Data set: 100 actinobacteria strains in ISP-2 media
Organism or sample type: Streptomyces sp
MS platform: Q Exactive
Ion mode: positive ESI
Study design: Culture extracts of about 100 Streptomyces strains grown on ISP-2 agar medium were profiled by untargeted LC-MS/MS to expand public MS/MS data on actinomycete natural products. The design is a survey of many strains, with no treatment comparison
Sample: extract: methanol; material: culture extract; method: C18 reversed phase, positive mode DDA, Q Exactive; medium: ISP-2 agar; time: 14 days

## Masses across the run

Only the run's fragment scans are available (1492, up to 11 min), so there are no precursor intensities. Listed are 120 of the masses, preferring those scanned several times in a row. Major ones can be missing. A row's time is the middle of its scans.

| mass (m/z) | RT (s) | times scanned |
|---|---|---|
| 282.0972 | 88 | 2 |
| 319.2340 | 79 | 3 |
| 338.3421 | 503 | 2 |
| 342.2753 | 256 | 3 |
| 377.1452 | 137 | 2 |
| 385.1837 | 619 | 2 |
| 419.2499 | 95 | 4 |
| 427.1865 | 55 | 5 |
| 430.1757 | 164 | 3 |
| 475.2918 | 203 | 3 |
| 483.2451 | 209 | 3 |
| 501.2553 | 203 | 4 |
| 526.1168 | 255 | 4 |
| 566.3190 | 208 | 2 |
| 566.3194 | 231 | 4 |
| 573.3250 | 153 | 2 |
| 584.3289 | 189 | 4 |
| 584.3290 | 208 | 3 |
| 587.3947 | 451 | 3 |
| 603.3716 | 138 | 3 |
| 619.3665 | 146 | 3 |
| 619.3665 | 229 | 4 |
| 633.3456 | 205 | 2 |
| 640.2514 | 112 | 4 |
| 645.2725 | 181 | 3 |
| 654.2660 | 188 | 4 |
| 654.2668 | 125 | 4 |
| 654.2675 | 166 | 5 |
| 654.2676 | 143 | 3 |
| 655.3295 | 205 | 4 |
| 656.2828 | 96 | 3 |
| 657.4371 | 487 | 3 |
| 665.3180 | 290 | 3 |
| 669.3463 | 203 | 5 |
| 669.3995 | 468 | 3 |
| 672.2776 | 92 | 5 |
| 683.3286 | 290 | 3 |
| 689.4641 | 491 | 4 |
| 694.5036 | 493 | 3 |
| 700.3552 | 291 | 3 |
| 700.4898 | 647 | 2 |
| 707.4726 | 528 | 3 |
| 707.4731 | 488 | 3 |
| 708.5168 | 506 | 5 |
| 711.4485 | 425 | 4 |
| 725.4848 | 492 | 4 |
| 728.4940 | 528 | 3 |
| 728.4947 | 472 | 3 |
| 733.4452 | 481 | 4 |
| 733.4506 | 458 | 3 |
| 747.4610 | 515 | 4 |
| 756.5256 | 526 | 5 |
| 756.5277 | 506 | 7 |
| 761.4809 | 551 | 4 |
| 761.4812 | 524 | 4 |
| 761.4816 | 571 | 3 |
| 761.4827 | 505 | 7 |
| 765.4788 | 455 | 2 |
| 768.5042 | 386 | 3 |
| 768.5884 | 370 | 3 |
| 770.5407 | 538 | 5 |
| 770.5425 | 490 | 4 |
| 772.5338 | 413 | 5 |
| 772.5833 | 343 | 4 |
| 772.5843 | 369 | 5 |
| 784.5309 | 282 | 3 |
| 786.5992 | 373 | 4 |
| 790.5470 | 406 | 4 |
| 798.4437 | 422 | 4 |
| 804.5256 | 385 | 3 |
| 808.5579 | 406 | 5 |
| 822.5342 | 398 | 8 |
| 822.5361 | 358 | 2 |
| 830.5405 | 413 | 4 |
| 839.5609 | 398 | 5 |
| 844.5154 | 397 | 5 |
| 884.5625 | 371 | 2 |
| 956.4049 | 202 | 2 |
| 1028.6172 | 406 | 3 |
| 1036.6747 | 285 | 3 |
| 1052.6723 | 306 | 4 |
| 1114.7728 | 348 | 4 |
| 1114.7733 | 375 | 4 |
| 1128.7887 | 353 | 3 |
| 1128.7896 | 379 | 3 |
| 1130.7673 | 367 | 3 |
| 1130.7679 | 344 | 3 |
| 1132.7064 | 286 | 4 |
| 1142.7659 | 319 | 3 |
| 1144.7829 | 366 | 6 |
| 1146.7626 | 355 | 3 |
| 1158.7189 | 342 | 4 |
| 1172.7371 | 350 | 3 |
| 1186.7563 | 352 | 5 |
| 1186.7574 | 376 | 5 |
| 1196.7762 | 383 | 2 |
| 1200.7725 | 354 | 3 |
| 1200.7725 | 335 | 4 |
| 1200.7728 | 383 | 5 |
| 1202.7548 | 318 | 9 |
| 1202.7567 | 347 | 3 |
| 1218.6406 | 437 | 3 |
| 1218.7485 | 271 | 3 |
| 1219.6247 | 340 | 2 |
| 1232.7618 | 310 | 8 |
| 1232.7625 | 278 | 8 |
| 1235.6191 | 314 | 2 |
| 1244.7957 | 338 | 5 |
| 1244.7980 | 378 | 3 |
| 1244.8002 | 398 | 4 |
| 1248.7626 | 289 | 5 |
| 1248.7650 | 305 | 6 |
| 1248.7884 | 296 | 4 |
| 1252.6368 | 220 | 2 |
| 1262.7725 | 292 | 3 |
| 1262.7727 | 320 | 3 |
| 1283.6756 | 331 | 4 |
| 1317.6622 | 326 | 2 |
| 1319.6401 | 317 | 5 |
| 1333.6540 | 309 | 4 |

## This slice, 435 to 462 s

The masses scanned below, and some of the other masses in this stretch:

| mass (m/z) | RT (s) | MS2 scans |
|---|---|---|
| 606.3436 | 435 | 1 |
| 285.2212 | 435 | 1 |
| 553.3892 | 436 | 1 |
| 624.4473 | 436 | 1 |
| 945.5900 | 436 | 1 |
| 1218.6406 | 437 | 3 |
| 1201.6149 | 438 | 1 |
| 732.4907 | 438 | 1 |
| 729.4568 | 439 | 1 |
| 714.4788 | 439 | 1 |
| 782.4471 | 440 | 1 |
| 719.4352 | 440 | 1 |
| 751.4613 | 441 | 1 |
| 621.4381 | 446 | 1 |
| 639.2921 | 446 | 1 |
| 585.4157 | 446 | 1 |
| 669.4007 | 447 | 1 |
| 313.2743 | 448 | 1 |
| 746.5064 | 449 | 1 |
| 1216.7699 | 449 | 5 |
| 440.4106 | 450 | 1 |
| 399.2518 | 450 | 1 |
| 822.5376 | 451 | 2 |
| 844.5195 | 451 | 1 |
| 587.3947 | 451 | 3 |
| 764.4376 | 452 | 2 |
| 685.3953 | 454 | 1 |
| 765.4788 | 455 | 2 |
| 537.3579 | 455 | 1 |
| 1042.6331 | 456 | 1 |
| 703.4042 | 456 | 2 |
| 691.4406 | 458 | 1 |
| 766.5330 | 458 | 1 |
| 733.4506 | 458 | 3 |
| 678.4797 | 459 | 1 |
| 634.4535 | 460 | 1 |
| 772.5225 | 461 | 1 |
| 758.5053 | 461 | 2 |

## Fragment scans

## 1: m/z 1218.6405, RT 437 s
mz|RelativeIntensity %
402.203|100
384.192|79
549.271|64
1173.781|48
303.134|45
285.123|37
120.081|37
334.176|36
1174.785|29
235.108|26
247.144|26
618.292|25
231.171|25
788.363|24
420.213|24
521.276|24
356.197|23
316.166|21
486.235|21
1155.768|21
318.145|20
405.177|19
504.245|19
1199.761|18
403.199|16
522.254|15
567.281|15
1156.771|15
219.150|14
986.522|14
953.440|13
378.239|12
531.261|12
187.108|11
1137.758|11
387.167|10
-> Low-mass fragments fit 120.081 C8H10N+. Commonly read as 120.081 (phenylalanine immonium), though other structures fit. No confident formula. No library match.

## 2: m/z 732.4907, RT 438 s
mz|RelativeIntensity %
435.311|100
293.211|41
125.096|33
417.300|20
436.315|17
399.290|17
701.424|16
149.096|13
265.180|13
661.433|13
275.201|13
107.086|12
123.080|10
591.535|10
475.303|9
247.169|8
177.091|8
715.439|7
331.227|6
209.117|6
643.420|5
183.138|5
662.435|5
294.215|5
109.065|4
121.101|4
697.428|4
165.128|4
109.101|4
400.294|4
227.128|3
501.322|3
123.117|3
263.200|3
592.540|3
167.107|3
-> Low-mass fragments fit 149.096 C10H13O+, 125.096 C8H13O+, 123.080 C8H11O+, 107.086 C8H11+. No confident formula. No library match.

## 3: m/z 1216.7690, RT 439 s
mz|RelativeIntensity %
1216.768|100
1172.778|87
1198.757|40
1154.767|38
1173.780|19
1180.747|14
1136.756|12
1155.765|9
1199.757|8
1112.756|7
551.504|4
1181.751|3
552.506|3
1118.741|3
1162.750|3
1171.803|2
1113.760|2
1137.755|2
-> Ion C62H110N3O20+, likely [M+H]+ of C62H109N3O20; structure open.
Ranked candidates for C62H109N3O20 [M+H]+:
- 0.46 Malolactomycin C, CNC(=N)NCCCCCC=C(C)CC(C)C1OC(=O)C(C)C(O)C(C)=CCC(O)C(C)C(O)CC(O)C(C)C(O)CCC(C)C(O)CC2(O)OC(CC(OC(=O)CC(=O)O)CC(O)CC(O)CC(O)C(C)C(O)C=CC=CC1C)CC(O)C2O
- 0.04 CNC(=N)NCCCCCC=C(C)CC(C)C1OC(=O)C(C)C(O)C(C)=CCC(O)C(C)C(O)CC(O)C(C)C(O)CCC(C)C(O)CC2(O)OC(CC(O)CC(OC(=O)CC(=O)O)CC(O)CC(O)C(C)C(O)C=CC=CC1C)CC(O)C2O (in silico)
- 0.50 other
Assigned peaks:
- 1112.756 C59H106N3O16+ loss of C3H4O4
- 1136.756 C61H106N3O16+ loss of CH4O4
- 1154.767 C61H108N3O17+ loss of CH2O3
- 1172.778 C61H110N3O18+ loss of CO2
- 1180.747 C62H106N3O18+ loss of 2 H2O
- 1198.757 C62H108N3O19+ loss of H2O
- 1216.768 C62H110N3O20+ (precursor)

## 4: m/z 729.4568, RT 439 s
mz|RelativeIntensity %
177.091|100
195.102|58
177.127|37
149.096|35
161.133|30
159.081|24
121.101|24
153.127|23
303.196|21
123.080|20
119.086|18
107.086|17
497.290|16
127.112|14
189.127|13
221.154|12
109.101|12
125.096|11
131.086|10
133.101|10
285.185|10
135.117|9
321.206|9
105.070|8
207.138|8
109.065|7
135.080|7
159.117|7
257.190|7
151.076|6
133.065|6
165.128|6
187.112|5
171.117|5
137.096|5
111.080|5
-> Ion C42H65O10+, likely [M+H]+ of C42H64O10; structure open.
Ranked candidates for C42H64O10 [M+H]+:
- 0.48 CCC(C=CC(=O)C(C)C(O)C(C)C1OC(=O)C=CC=CC(C)C(C(C)C(O)C(C)C(=O)C=CC(CC)C(C)O)OC(=O)C=CC=CC1C)C(C)O
- 0.52 other
Assigned peaks:
- 105.070 C8H9+
- 107.086 C8H11+
- 109.065 C7H9O+
- 109.101 C8H13+
- 111.080 C7H11O+
- 119.086 C9H11+
- 121.101 C9H13+
- 123.080 C8H11O+
- 125.096 C8H13O+
- 127.112 C8H15O+
- 131.086 C10H11+
- 133.065 C9H9O+
- 133.101 C10H13+
- 135.080 C9H11O+
- 135.117 C10H15+
- 137.096 C9H13O+
- 149.096 C10H13O+
- 151.076 C9H11O2+
- 153.127 C10H17O+
- 159.081 C11H11O+
- 159.117 C12H15+
- 161.133 C12H17+
- 165.128 C11H17O+
- 171.117 C13H15+
- 177.091 C11H13O2+
- 177.127 C12H17O+
- 187.112 C13H15O+
- 189.127 C13H17O+
- 195.102 C11H15O3+
- 207.138 C13H19O2+
- 221.154 C14H21O2+
- 257.190 C18H25O+
- 285.185 C19H25O2+
- 303.196 C19H27O3+
- 321.206 C19H29O4+
- 497.290 C30H41O6+

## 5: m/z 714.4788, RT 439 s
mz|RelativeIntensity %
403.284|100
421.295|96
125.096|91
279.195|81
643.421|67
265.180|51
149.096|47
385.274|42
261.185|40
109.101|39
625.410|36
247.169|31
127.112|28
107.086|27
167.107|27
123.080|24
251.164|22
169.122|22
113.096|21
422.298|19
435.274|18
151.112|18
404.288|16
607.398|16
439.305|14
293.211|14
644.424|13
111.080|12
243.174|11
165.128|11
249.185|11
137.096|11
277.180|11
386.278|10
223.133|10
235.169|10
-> Ion C38H68NO11+, likely [M+NH4]+ of C38H64O11; structure open.
Assigned peaks:
- 107.086 C8H11+
- 109.101 C8H13+
- 111.080 C7H11O+
- 113.096 C7H13O+
- 123.080 C8H11O+
- 125.096 C8H13O+
- 127.112 C8H15O+
- 137.096 C9H13O+
- 149.096 C10H13O+
- 151.112 C10H15O+
- 165.128 C11H17O+
- 167.107 C10H15O2+
- 169.122 C10H17O2+
- 223.133 C13H19O3+
- 235.169 C15H23O2+
- 243.174 C17H23O+
- 247.169 C16H23O2+
- 249.185 C16H25O2+
- 251.164 C15H23O3+
- 261.185 C17H25O2+
- 265.180 C16H25O3+
- 277.180 C17H25O3+
- 279.195 C17H27O3+
- 293.211 C18H29O3+
- 385.274 C25H37O3+
- 403.284 C25H39O4+
- 421.295 C25H41O5+
- 435.274 C25H39O6+
- 439.305 C25H43O6+
- 625.410 C38H57O7+
- 643.421 C38H59O8+

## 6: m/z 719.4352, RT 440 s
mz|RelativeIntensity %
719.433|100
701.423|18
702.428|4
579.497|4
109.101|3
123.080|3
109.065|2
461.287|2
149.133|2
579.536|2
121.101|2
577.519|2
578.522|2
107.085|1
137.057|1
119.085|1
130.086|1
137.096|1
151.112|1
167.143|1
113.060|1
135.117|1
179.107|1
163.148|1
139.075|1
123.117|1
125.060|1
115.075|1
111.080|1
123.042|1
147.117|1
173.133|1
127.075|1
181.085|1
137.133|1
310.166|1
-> Elutes with scan 5, and together they fit one molecule, C38H64O11, as [M+NH4]+ there and [M+Na]+ here. The ion is then C38H64NaO11+.
Assigned peaks:
- 107.085 C8H11+
- 109.065 C7H9O+
- 109.101 C8H13+
- 111.080 C7H11O+
- 113.060 C6H9O2+
- 115.075 C6H11O2+
- 119.085 C9H11+
- 121.101 C9H13+
- 123.042 C5H8NaO2+
- 123.080 C8H11O+
- 123.117 C9H15+
- 125.060 C7H9O2+
- 127.075 C7H11O2+
- 135.117 C10H15+
- 137.057 C6H10NaO2+
- 137.096 C9H13O+
- 139.075 C8H11O2+
- 147.117 C11H15+
- 149.133 C11H17+
- 151.112 C10H15O+
- 163.148 C12H19+
- 167.143 C11H19O+
- 173.133 C13H17+
- 179.107 C11H15O2+
- 461.287 C25H42NaO6+
- 701.423 C38H62NaO10+ loss of H2O
- 719.433 C38H64NaO11+ (precursor)

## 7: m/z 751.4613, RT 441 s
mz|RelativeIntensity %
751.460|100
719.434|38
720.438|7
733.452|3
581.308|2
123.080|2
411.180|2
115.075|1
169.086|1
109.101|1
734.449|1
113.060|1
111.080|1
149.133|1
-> Precursor loses CH4O to 719.434. Tentative formulas, best first: C39H68NaO12+ 0.61. The first would be C39H68O12 as [M+Na]+. Assuming C39H68NaO12+: fragment formulas: 733.452 C39H66NaO11+, 719.434 C38H64NaO11+, 411.180 C24H27O6+, 123.080 C8H11O+. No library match.

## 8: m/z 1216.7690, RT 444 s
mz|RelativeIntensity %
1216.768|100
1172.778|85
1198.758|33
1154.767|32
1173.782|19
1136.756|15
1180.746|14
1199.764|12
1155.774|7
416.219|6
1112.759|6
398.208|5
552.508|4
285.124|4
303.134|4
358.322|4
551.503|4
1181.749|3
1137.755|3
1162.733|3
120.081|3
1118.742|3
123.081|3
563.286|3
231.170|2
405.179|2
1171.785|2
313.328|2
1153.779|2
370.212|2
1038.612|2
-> Ion C62H110N3O20+, likely [M+H]+ of C62H109N3O20; structure open.
Ranked candidates for C62H109N3O20 [M+H]+:
- 0.46 Malolactomycin C, CNC(=N)NCCCCCC=C(C)CC(C)C1OC(=O)C(C)C(O)C(C)=CCC(O)C(C)C(O)CC(O)C(C)C(O)CCC(C)C(O)CC2(O)OC(CC(OC(=O)CC(=O)O)CC(O)CC(O)CC(O)C(C)C(O)C=CC=CC1C)CC(O)C2O
- 0.04 CNC(=N)NCCCCCC=C(C)CC(C)C1OC(=O)C(C)C(O)C(C)=CCC(O)C(C)C(O)CC(O)C(C)C(O)CCC(C)C(O)CC2(O)OC(CC(O)CC(OC(=O)CC(=O)O)CC(O)CC(O)C(C)C(O)C=CC=CC1C)CC(O)C2O (in silico)
- 0.50 other
Assigned peaks:
- 285.124 C16H17N2O3+
- 303.134 C16H19N2O4+
- 358.322 C23H40N3+
- 398.208 C22H28N3O4+
- 1112.759 C59H106N3O16+ loss of C3H4O4
- 1136.756 C61H106N3O16+ loss of CH4O4
- 1154.767 C61H108N3O17+ loss of CH2O3
- 1172.778 C61H110N3O18+ loss of CO2
- 1180.746 C62H106N3O18+ loss of 2 H2O
- 1198.758 C62H108N3O19+ loss of H2O
- 1216.768 C62H110N3O20+ (precursor)

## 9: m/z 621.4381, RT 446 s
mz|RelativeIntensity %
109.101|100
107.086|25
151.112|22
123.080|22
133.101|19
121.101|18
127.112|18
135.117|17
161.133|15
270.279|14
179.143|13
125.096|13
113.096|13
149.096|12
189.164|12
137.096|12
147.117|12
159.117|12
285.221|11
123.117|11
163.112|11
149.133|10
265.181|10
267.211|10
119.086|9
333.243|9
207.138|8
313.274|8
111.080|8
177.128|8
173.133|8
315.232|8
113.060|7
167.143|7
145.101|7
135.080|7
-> Low-mass fragments fit 173.133 C13H17+, 167.143 C11H19O+, 163.112 C11H15O+, 161.133 C12H17+, 159.117 C12H15+, 151.112 C10H15O+, 149.133 C11H17+, 149.096 C10H13O+, 147.117 C11H15+, 145.101 C11H13+, 137.096 C9H13O+, 135.117 C10H15+, 135.080 C9H11O+, 133.101 C10H13+, 127.112 C8H15O+, 125.096 C8H13O+, 123.117 C9H15+, 123.080 C8H11O+, 121.101 C9H13+, 119.086 C9H11+, 113.096 C7H13O+, 113.060 C6H9O2+, 111.080 C7H11O+, 109.101 C8H13+, 107.086 C8H11+. Tentative formulas, best first: C37H57N4O4+ 0.19. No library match.

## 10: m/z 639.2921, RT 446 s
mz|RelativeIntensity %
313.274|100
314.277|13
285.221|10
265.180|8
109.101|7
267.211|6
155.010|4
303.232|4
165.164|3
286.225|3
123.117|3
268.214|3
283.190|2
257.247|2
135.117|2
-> Low-mass fragments fit 109.101 C8H13+. Tentative formulas, best first: C34H43N2O10+ 0.11. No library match.

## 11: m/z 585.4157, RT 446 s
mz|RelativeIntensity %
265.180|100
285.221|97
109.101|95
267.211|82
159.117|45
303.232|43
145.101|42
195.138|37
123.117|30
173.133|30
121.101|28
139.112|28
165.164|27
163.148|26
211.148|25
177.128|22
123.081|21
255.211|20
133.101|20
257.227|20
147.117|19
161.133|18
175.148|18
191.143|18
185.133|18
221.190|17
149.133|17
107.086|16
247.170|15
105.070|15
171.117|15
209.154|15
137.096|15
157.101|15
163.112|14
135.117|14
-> The ion is C36H57O6+.
Assigned peaks:
- 105.070 C8H9+
- 107.086 C8H11+
- 109.101 C8H13+
- 121.101 C9H13+
- 123.081 C8H11O+
- 123.117 C9H15+
- 133.101 C10H13+
- 135.117 C10H15+
- 137.096 C9H13O+
- 139.112 C9H15O+
- 145.101 C11H13+
- 147.117 C11H15+
- 149.133 C11H17+
- 157.101 C12H13+
- 159.117 C12H15+
- 161.133 C12H17+
- 163.112 C11H15O+
- 163.148 C12H19+
- 165.164 C12H21+
- 171.117 C13H15+
- 173.133 C13H17+
- 175.148 C13H19+
- 177.128 C12H17O+
- 185.133 C14H17+
- 191.143 C13H19O+
- 195.138 C12H19O2+
- 209.154 C13H21O2+
- 211.148 C16H19+
- 221.190 C15H25O+
- 247.170 C16H23O2+
- 255.211 C19H27+
- 257.227 C19H29+
- 265.180 C16H25O3+
- 267.211 C20H27+
- 285.221 C20H29O+
- 303.232 C20H31O2+

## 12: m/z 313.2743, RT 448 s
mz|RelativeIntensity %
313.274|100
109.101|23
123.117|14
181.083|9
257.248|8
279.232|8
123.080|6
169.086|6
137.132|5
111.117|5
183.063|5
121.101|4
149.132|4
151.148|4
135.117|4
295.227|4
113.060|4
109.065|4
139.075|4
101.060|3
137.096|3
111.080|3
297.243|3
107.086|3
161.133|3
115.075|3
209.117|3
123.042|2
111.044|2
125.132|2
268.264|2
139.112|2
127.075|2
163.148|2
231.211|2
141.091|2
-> The ion is C19H37O3+.
Assigned peaks:
- 101.060 C5H9O2+
- 107.086 C8H11+
- 109.065 C7H9O+
- 109.101 C8H13+
- 111.044 C6H7O2+
- 111.080 C7H11O+
- 111.117 C8H15+
- 113.060 C6H9O2+
- 115.075 C6H11O2+ loss of C13H26O
- 121.101 C9H13+
- 123.080 C8H11O+
- 123.117 C9H15+ loss of C10H22O3
- 125.132 C9H17+ loss of C10H20O3
- 127.075 C7H11O2+ loss of C12H26O
- 135.117 C10H15+
- 137.096 C9H13O+
- 137.132 C10H17+ loss of C9H20O3
- 139.075 C8H11O2+
- 139.112 C9H15O+ loss of C10H22O2
- 141.091 C8H13O2+ loss of C11H24O
- 149.132 C11H17+
- 151.148 C11H19+ loss of C8H18O3
- 161.133 C12H17+
- 163.148 C12H19+
- 231.211 C17H27+
- 257.248 C16H33O2+ loss of C3H4O
- 279.232 C18H31O2+
- 297.243 C18H33O3+ loss of CH4
- 313.274 C19H37O3+ (precursor)

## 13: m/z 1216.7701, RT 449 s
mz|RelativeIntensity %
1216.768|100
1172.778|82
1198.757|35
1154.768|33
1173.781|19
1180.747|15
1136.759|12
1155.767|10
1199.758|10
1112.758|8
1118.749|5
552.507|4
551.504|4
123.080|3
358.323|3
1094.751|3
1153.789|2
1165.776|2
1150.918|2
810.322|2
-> Ion C62H110N3O20+, likely [M+H]+ of C62H109N3O20; structure open.
Ranked candidates for C62H109N3O20 [M+H]+:
- 0.46 Malolactomycin C, CNC(=N)NCCCCCC=C(C)CC(C)C1OC(=O)C(C)C(O)C(C)=CCC(O)C(C)C(O)CC(O)C(C)C(O)CCC(C)C(O)CC2(O)OC(CC(OC(=O)CC(=O)O)CC(O)CC(O)CC(O)C(C)C(O)C=CC=CC1C)CC(O)C2O
- 0.04 CNC(=N)NCCCCCC=C(C)CC(C)C1OC(=O)C(C)C(O)C(C)=CCC(O)C(C)C(O)CC(O)C(C)C(O)CCC(C)C(O)CC2(O)OC(CC(O)CC(OC(=O)CC(=O)O)CC(O)CC(O)C(C)C(O)C=CC=CC1C)CC(O)C2O (in silico)
- 0.50 other
Assigned peaks:
- 1112.758 C59H106N3O16+ loss of C3H4O4
- 1118.749 C61H104N3O15+
- 1136.759 C61H106N3O16+ loss of CH4O4
- 1154.768 C61H108N3O17+ loss of CH2O3
- 1172.778 C61H110N3O18+ loss of CO2
- 1180.747 C62H106N3O18+ loss of 2 H2O
- 1198.757 C62H108N3O19+ loss of H2O
- 1216.768 C62H110N3O20+ (precursor)

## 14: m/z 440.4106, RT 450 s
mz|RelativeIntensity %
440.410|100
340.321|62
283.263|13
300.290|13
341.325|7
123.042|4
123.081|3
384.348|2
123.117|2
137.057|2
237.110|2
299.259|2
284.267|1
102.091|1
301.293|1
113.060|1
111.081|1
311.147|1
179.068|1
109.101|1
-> Ion C27H54NO3+, likely [M+H]+ of C27H53NO3; structure open. Class: Fatty Acyls.
Ranked candidates for C27H53NO3 [M+H]+:
- 0.21 CCCCCCCCCCCCCCCC(=O)OCCN1C(C)(C)CC(O)CC1(C)C (in silico)
- 0.79 other
Assigned peaks:
- 123.081 C8H11O+
- 283.263 C18H35O2+ loss of C9H19NO
- 300.290 C18H38NO2+ loss of C9H16O
- 340.321 C21H42NO2+ loss of C6H12O
- 440.410 C27H54NO3+ (precursor)

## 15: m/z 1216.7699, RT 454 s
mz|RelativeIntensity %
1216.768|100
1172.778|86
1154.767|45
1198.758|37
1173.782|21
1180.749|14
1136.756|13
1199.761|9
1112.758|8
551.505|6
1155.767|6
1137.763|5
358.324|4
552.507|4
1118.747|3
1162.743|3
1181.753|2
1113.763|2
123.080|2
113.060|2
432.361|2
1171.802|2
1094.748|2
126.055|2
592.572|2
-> Ion C62H110N3O20+, likely [M+H]+ of C62H109N3O20; structure open.
Ranked candidates for C62H109N3O20 [M+H]+:
- 0.46 Malolactomycin C, CNC(=N)NCCCCCC=C(C)CC(C)C1OC(=O)C(C)C(O)C(C)=CCC(O)C(C)C(O)CC(O)C(C)C(O)CCC(C)C(O)CC2(O)OC(CC(OC(=O)CC(=O)O)CC(O)CC(O)CC(O)C(C)C(O)C=CC=CC1C)CC(O)C2O
- 0.04 CNC(=N)NCCCCCC=C(C)CC(C)C1OC(=O)C(C)C(O)C(C)=CCC(O)C(C)C(O)CC(O)C(C)C(O)CCC(C)C(O)CC2(O)OC(CC(O)CC(OC(=O)CC(=O)O)CC(O)CC(O)C(C)C(O)C=CC=CC1C)CC(O)C2O (in silico)
- 0.50 other
Assigned peaks:
- 1112.758 C59H106N3O16+ loss of C3H4O4
- 1136.756 C61H106N3O16+ loss of CH4O4
- 1154.767 C61H108N3O17+ loss of CH2O3
- 1172.778 C61H110N3O18+ loss of CO2
- 1180.749 C62H106N3O18+ loss of 2 H2O
- 1198.758 C62H108N3O19+ loss of H2O
- 1216.768 C62H110N3O20+ (precursor)

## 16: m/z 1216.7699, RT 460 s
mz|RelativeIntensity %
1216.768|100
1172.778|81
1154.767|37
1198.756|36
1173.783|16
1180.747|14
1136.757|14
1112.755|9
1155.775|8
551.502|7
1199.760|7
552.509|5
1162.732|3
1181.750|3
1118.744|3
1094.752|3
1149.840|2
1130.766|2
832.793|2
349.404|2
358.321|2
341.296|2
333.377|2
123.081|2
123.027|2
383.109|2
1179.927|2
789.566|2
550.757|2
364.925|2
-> Ion C62H110N3O20+, likely [M+H]+ of C62H109N3O20; structure open.
Ranked candidates for C62H109N3O20 [M+H]+:
- 0.46 Malolactomycin C, CNC(=N)NCCCCCC=C(C)CC(C)C1OC(=O)C(C)C(O)C(C)=CCC(O)C(C)C(O)CC(O)C(C)C(O)CCC(C)C(O)CC2(O)OC(CC(OC(=O)CC(=O)O)CC(O)CC(O)CC(O)C(C)C(O)C=CC=CC1C)CC(O)C2O
- 0.04 CNC(=N)NCCCCCC=C(C)CC(C)C1OC(=O)C(C)C(O)C(C)=CCC(O)C(C)C(O)CC(O)C(C)C(O)CCC(C)C(O)CC2(O)OC(CC(O)CC(OC(=O)CC(=O)O)CC(O)CC(O)C(C)C(O)C=CC=CC1C)CC(O)C2O (in silico)
- 0.50 other
Assigned peaks:
- 1136.757 C61H106N3O16+ loss of CH4O4
- 1154.767 C61H108N3O17+ loss of CH2O3
- 1172.778 C61H110N3O18+ loss of CO2
- 1180.747 C62H106N3O18+ loss of 2 H2O
- 1198.756 C62H108N3O19+ loss of H2O
- 1216.768 C62H110N3O20+ (precursor)

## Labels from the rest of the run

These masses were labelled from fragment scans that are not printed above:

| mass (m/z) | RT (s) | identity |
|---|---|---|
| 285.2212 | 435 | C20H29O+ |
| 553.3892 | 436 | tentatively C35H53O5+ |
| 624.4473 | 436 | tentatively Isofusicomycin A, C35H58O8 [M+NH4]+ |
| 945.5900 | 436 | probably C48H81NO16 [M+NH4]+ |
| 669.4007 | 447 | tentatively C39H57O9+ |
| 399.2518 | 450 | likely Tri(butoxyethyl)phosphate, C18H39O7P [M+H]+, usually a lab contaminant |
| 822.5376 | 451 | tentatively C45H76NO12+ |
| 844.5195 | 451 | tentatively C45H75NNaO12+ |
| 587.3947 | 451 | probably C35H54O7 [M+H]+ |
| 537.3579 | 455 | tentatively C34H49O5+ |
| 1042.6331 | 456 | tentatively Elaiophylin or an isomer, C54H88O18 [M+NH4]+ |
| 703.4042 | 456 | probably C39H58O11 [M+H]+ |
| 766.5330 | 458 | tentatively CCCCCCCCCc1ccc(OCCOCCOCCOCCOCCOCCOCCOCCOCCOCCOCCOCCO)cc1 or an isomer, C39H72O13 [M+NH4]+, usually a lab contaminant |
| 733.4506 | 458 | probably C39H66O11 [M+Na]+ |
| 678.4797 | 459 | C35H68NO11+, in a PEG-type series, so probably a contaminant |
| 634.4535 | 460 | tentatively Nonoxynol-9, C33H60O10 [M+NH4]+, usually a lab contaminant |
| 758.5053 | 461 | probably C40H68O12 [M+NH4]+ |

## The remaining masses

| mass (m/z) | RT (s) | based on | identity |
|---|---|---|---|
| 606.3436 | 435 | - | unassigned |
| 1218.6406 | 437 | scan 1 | unassigned |
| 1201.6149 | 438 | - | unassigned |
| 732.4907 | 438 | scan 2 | unassigned |
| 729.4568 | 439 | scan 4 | probably C42H64O10 [M+H]+ |
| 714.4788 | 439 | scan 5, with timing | probably [M+NH4]+ of the molecule that gives 719.4352 (C38H64O11) |
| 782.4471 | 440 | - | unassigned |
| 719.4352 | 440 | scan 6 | probably C38H64O11 [M+Na]+ |
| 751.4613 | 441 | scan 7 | unassigned |
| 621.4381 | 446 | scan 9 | unassigned |
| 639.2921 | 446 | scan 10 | unassigned |
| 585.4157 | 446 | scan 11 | C36H57O6+ |
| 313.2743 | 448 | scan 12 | C19H37O3+ |
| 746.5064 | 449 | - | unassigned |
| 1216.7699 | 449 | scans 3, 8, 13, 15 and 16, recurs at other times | probably C62H109N3O20 [M+H]+ (perhaps background, or a peak's tail) |
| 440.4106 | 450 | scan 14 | probably C27H53NO3 [M+H]+ |
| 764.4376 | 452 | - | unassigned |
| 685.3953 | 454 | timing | probably [M+H-H2O]+ of the molecule that gives 703.4042 (C39H58O11) |
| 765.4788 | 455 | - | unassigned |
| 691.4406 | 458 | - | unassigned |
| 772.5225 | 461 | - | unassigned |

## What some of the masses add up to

- At 440 s, 2 masses probably come from one molecule, C38H64O11: 719.4352 [M+Na]+ and 714.4788 [M+NH4]+.
- At 456 s, 2 masses probably come from one molecule, C39H58O11: 703.4042 [M+H]+ and 685.3953 [M+H-H2O]+.